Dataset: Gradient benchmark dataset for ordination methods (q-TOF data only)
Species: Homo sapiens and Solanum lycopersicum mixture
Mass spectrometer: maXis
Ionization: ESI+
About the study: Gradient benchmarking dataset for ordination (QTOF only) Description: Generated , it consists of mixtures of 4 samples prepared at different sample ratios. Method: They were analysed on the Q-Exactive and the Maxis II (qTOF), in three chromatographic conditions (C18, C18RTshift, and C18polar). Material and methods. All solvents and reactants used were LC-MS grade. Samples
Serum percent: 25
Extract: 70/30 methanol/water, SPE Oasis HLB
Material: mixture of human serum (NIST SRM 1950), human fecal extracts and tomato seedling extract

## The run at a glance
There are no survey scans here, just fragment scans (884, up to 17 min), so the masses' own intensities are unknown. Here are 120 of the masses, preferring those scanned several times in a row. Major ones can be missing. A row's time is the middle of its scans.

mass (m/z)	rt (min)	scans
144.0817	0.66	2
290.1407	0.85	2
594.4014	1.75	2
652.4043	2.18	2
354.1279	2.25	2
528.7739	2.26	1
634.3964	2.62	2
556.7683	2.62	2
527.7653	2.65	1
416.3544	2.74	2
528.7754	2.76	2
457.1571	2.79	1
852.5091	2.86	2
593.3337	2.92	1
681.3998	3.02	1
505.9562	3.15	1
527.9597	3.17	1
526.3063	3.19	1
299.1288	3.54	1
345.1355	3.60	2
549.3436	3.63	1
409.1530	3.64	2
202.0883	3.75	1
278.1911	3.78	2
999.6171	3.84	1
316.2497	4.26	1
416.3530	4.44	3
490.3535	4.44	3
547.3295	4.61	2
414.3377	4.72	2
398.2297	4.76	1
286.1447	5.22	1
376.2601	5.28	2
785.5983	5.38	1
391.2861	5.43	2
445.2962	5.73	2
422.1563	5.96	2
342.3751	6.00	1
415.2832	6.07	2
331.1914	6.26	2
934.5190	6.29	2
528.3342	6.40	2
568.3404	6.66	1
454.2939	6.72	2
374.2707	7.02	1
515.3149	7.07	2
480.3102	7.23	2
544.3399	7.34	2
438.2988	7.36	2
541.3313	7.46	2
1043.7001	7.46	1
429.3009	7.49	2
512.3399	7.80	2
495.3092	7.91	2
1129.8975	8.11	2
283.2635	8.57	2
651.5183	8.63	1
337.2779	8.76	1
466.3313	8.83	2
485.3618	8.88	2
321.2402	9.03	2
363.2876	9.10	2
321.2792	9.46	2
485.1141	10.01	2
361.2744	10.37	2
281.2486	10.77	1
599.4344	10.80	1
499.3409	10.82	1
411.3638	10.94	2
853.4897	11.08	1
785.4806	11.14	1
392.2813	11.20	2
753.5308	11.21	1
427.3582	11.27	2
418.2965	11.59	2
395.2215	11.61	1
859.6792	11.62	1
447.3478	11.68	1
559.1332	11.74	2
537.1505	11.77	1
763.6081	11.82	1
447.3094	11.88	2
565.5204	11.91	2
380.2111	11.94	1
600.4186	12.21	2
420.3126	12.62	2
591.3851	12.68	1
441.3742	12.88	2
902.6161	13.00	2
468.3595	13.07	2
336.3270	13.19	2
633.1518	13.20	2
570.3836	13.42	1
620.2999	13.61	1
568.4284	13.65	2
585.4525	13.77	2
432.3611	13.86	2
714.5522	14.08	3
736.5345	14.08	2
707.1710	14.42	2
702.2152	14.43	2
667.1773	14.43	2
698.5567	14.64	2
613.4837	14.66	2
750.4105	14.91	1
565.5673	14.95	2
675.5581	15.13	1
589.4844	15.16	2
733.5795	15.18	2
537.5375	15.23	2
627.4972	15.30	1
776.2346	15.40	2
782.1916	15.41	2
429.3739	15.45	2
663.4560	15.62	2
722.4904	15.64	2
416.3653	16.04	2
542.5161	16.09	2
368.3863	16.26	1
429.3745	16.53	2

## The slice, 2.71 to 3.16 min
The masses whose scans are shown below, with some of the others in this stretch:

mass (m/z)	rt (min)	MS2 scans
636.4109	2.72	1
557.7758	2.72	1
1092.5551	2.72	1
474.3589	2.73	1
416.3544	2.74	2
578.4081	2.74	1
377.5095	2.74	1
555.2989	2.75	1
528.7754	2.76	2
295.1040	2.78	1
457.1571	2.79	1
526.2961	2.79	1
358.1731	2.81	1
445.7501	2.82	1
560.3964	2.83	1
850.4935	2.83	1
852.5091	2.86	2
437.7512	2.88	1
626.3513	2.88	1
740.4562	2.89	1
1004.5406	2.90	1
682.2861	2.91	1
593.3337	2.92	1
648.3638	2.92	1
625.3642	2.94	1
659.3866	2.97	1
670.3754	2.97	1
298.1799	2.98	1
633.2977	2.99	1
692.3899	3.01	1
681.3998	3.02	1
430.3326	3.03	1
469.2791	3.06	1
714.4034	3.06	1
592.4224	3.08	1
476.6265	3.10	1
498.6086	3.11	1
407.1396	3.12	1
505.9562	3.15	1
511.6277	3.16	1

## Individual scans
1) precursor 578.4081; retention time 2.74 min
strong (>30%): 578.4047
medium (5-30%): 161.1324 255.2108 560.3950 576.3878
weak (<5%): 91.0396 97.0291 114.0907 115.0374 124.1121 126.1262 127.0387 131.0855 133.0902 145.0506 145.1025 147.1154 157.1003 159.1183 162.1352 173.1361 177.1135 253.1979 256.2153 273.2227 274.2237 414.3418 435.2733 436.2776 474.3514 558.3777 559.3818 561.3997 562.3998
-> Likely formula C33H55NO7 ([M+H]+, ion C33H56NO7+). Estimated probability 0.86. Class: Steroids and steroid derivatives.
Possible structures for C33H55NO7 [M+H]+ (probability):
- CC1CCC2(NC1)OC1CC3C4CCC5CC(OC6OC(CO)C(O)C(O)C6O)CCC5(C)C4CCC3(C)C1C2C: 0.47
- Capsicastrine, CC1CCC(C(C)C2C(O)CC3C4CC=C5CC(OC6OC(CO)C(O)C(O)C6O)CCC5(C)C4CCC32C)NC1: 0.19
- none of these: 0.34
Assigned peaks:
- 91.0396: C3H7O3+
- 97.0291: C5H5O2+
- 114.0907: C6H12NO+
- 124.1121: C8H14N+
- 127.0387: C6H7O3+
- 145.0506: C6H9O4+
- 145.1025: C11H13+
- 161.1324: C12H17+
- 255.2108: C19H27+
- 273.2227: C19H29O+
- 435.2733: C25H39O6+ (C8H17NO lost)
- 560.3950: C33H54NO6+ (H2O lost)
- 578.4047: precursor

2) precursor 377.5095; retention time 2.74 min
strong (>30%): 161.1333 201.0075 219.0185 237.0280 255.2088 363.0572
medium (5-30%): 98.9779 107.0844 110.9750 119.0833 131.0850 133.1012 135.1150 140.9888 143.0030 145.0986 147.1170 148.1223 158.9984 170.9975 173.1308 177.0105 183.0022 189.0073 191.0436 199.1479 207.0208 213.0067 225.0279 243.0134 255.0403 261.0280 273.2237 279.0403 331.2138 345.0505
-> Small ions: 161.1333 C12H17+, 147.1170 C11H15+, 133.1012 C10H13+, 131.0850 C10H11+.

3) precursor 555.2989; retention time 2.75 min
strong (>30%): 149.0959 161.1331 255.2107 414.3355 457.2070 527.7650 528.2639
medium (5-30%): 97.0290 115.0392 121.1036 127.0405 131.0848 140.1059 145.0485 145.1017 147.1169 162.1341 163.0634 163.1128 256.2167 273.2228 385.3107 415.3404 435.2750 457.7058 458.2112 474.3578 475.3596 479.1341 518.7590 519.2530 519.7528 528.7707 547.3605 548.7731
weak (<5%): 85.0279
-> Small ions: 163.1128 C11H15O+, 161.1331 C12H17+, 147.1169 C11H15+, 145.1017 C11H13+, 115.0392 C5H7O3+, 97.0290 C5H5O2+.

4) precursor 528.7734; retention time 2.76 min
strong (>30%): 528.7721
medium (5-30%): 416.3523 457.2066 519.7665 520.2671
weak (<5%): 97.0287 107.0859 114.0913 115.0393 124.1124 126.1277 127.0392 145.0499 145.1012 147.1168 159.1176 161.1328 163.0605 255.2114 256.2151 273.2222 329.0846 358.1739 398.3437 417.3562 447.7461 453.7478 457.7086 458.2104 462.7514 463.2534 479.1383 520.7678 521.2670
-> Small ions: 161.1328 C12H17+, 159.1176 C12H15+, 147.1168 C11H15+, 145.1012 C11H13+, 126.1277 C8H16N+, 124.1124 C8H14N+, 115.0393 C5H7O3+.

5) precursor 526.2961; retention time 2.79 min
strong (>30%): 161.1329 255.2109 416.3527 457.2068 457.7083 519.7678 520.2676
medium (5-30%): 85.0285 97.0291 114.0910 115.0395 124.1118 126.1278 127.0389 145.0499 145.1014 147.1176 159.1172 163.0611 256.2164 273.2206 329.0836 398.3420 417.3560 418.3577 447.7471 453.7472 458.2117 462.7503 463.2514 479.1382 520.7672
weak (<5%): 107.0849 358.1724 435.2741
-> Small ions: 161.1329 C12H17+, 159.1172 C12H15+, 147.1176 C11H15+, 145.1014 C11H13+, 126.1278 C8H16N+, 124.1118 C8H14N+, 115.0395 C5H7O3+, 97.0291 C5H5O2+, 85.0285 C4H5O2+.

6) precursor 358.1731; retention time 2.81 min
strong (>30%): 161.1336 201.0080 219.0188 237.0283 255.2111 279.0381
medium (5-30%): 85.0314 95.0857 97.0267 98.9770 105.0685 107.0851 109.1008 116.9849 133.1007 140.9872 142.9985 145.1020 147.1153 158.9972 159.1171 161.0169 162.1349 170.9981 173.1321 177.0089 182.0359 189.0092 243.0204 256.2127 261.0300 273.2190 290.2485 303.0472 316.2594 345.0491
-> Probably not a sample metabolite as such: calcium adduct ion, CaC10H30N4O7+. Estimated probability 0.55.

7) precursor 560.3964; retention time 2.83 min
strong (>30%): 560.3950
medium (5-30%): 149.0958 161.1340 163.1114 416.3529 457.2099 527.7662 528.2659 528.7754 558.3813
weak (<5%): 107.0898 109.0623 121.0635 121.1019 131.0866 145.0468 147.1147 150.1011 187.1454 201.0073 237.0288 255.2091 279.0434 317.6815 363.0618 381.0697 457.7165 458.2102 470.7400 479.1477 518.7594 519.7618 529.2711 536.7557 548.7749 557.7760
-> Small ions: 131.0866 C10H11+, 121.1019 C9H13+.

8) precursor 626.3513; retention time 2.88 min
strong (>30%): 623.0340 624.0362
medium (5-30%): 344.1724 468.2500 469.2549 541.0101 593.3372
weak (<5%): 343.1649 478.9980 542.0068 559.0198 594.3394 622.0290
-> Best ion formula, uncertain: C30H53NNaO11+. Another ion of the same compound would help confirm this. Much of the strong signal is not assigned to this ion.

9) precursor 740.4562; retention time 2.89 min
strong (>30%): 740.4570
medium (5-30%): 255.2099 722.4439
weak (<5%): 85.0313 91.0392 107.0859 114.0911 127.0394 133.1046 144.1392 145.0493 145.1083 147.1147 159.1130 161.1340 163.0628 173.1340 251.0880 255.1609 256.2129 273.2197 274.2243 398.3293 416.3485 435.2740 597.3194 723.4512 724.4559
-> Losses from the precursor: H2O to 722.4439. Small ions: 145.1083 C5H13N4O+, 144.1392 C8H18NO+, 127.0394 C6H7O3+, 107.0859 C8H11+, 91.0392 C3H7O3+.

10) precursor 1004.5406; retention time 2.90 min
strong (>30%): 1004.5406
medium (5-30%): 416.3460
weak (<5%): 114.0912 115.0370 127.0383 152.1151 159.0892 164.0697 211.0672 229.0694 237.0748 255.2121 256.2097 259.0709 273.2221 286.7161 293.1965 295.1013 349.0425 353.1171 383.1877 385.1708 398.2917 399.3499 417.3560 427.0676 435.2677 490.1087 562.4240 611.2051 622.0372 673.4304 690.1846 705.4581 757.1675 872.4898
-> Likely formula C49H81NO20 ([M+H]+, ion C49H82NO20+). Estimated probability 0.88. Class: Steroids and steroid derivatives. This scan alone may not settle the call.
Assigned peaks:
- 114.0912: C6H12NO+
- 127.0383: C6H7O3+
- 255.2121: C19H27+
- 273.2221: C19H29O+
- 293.1965: C14H29O6+
- 295.1013: C11H19O9+
- 349.0425: C12H13O12+
- 353.1171: C24H17O3+
- 383.1877: C23H27O5+
- 385.1708: C15H29O11+
- 398.2917: C22H40NO5+
- 416.3460: C31H44+•
- 417.3560: C24H49O5+
- 427.0676: C21H15O10+
- 435.2677: C32H35O+
- 611.2051: C21H39O20+
- 673.4304: C39H61O9+
- 705.4581: C40H65O10+
- 872.4898: C40H74NO19+ (C9H8O lost)
- 1004.5406: precursor

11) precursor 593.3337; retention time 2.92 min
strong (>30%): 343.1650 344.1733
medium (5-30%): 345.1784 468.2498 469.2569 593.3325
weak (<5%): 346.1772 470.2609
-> Likely formula C33H44N4O6 ([M+H]+, ion C33H45N4O6+). Estimated probability 0.74. Class: Tetrapyrroles and derivatives.
Possible structures for C33H44N4O6 [M+H]+ (probability):
- CCC1=C(C)C(Cc2[nH]c(C=C3N=C(CC4NC(=O)C(C)C4CC)C(C)=C3CCC(=O)O)c(CCC(=O)O)c2C)NC1=O (in silico): 0.16
- none of these: 0.84
Assigned peaks:
- 343.1650: C19H23N2O4+
- 344.1733: C19H24N2O4+•
- 468.2498: C26H34N3O5+ (C7H11NO lost)
- 469.2569: C28H37O6+ (C5H8N4 lost)
- 593.3325: precursor

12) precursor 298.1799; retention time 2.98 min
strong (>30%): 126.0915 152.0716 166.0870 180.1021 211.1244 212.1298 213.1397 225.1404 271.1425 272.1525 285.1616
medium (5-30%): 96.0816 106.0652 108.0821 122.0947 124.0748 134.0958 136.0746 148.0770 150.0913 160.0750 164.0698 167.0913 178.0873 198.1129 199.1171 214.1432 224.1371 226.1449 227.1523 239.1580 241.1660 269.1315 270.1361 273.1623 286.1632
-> Small ions: 152.0716 C8H10NO2+, 134.0958 C9H12N+, 106.0652 C7H8N+, 96.0816 C6H10N+.

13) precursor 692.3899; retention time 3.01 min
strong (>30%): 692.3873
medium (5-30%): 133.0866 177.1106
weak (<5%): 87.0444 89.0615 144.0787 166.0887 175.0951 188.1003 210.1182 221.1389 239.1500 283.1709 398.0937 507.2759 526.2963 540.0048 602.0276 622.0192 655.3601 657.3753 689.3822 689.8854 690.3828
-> Small ions: 133.0866 C6H13O3+, 87.0444 C4H7O2+. Commonly read as 133.0866 (polyethylene glycol unit), though other structures fit.

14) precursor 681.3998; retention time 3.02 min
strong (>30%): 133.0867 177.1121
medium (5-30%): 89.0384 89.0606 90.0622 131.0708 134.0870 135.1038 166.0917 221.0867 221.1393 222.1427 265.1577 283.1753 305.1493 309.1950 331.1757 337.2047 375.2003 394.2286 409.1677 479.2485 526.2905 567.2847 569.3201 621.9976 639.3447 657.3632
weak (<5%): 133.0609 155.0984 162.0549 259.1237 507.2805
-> Small ions: 133.0867 C6H13O3+, 131.0708 C6H11O3+, 89.0606 C4H9O2+, 89.0384 C7H5+. Commonly read as 133.0867 (polyethylene glycol unit), 89.0606 (polyethylene glycol unit), though other structures fit.

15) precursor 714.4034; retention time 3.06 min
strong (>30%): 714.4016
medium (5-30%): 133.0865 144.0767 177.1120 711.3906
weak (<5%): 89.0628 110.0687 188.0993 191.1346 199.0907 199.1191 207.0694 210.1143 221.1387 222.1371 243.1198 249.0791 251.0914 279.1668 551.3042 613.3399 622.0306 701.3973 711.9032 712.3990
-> Small ions: 144.0767 C5H10N3O2+, 133.0865 C6H13O3+. Commonly read as 133.0865 (polyethylene glycol unit), though other structures fit.

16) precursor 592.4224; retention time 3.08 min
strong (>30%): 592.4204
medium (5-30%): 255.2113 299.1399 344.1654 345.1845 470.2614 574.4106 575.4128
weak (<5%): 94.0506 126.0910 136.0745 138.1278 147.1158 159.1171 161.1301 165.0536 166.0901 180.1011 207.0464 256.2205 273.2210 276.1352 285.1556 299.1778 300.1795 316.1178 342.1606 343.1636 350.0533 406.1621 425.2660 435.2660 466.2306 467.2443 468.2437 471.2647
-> Likely formula C34H57NO7 ([M+H]+, ion C34H58NO7+).

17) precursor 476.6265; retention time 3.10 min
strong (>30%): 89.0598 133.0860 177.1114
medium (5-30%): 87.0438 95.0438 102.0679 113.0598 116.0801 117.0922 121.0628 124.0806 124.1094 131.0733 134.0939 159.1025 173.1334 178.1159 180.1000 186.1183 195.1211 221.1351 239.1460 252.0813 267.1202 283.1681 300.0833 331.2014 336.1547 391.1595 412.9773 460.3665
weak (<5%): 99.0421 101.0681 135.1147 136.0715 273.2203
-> Small ions: 173.1334 C13H17+, 159.1025 C8H15O3+, 117.0922 C6H13O2+, 89.0598 C4H9O2+, 87.0438 C4H7O2+. Commonly read as 89.0598 (polyethylene glycol unit), though other structures fit.

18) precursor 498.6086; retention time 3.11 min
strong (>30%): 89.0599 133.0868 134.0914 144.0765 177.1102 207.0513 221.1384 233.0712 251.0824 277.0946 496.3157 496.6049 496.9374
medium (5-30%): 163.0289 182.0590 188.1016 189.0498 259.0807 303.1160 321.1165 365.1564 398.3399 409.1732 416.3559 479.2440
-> Small ions: 144.0765 C5H10N3O2+, 133.0868 C6H13O3+, 89.0599 C4H9O2+. Commonly read as 133.0868 (polyethylene glycol unit), 89.0599 (polyethylene glycol unit), though other structures fit.

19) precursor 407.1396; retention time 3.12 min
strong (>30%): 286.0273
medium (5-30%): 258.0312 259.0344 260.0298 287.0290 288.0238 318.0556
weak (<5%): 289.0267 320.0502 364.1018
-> [M+H]+ of C20H23ClN2O5, probably Amlodipine metabolite M9, CCOC(=O)c1c(COCCN)nc(C)c(C(=O)OC)c1-c1ccccc1Cl. Much of the strong signal is not assigned to this ion.

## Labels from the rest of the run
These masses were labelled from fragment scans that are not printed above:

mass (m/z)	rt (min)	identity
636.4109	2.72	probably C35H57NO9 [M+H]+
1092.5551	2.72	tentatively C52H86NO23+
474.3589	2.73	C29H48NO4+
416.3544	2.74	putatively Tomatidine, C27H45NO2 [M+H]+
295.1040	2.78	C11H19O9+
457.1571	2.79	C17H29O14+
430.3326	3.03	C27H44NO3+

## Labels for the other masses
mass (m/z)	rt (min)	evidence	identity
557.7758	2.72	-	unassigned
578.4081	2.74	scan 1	probably C33H55NO7 [M+H]+
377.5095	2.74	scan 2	unassigned
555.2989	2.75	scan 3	unassigned
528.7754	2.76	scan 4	unassigned
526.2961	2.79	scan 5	unassigned
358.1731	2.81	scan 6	probably a calcium adduct ion
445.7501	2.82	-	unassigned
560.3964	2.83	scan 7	unassigned
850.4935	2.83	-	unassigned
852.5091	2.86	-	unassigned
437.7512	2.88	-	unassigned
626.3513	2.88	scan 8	tentatively C30H53NNaO11+ (the spectrum may be mixed), in a PEG-type series, so probably a contaminant
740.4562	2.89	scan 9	unassigned
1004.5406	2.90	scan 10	probably C49H81NO20 [M+H]+
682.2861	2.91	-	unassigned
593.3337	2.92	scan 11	probably C33H44N4O6 [M+H]+
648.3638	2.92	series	likely a PEG-type polymer or detergent, in a series 44.026 Da apart in neutral mass
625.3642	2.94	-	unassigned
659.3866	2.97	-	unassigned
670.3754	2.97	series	likely a PEG-type polymer or detergent, in a series 44.026 Da apart in neutral mass
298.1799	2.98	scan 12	unassigned
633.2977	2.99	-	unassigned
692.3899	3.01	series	likely a PEG-type polymer or detergent, in a series 44.026 Da apart in neutral mass
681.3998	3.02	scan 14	unassigned
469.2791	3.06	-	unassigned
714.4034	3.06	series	likely a PEG-type polymer or detergent, in a series 44.026 Da apart in neutral mass
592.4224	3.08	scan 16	probably C34H57NO7 [M+H]+
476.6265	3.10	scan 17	unassigned
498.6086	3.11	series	likely a PEG-type polymer or detergent, in a series 44.026 Da apart in neutral mass
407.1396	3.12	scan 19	likely Amlodipine metabolite M9, C20H23ClN2O5 [M+H]+ (the spectrum may be mixed)
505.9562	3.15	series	likely a PEG-type polymer or detergent, in a series 44.026 Da apart in neutral mass
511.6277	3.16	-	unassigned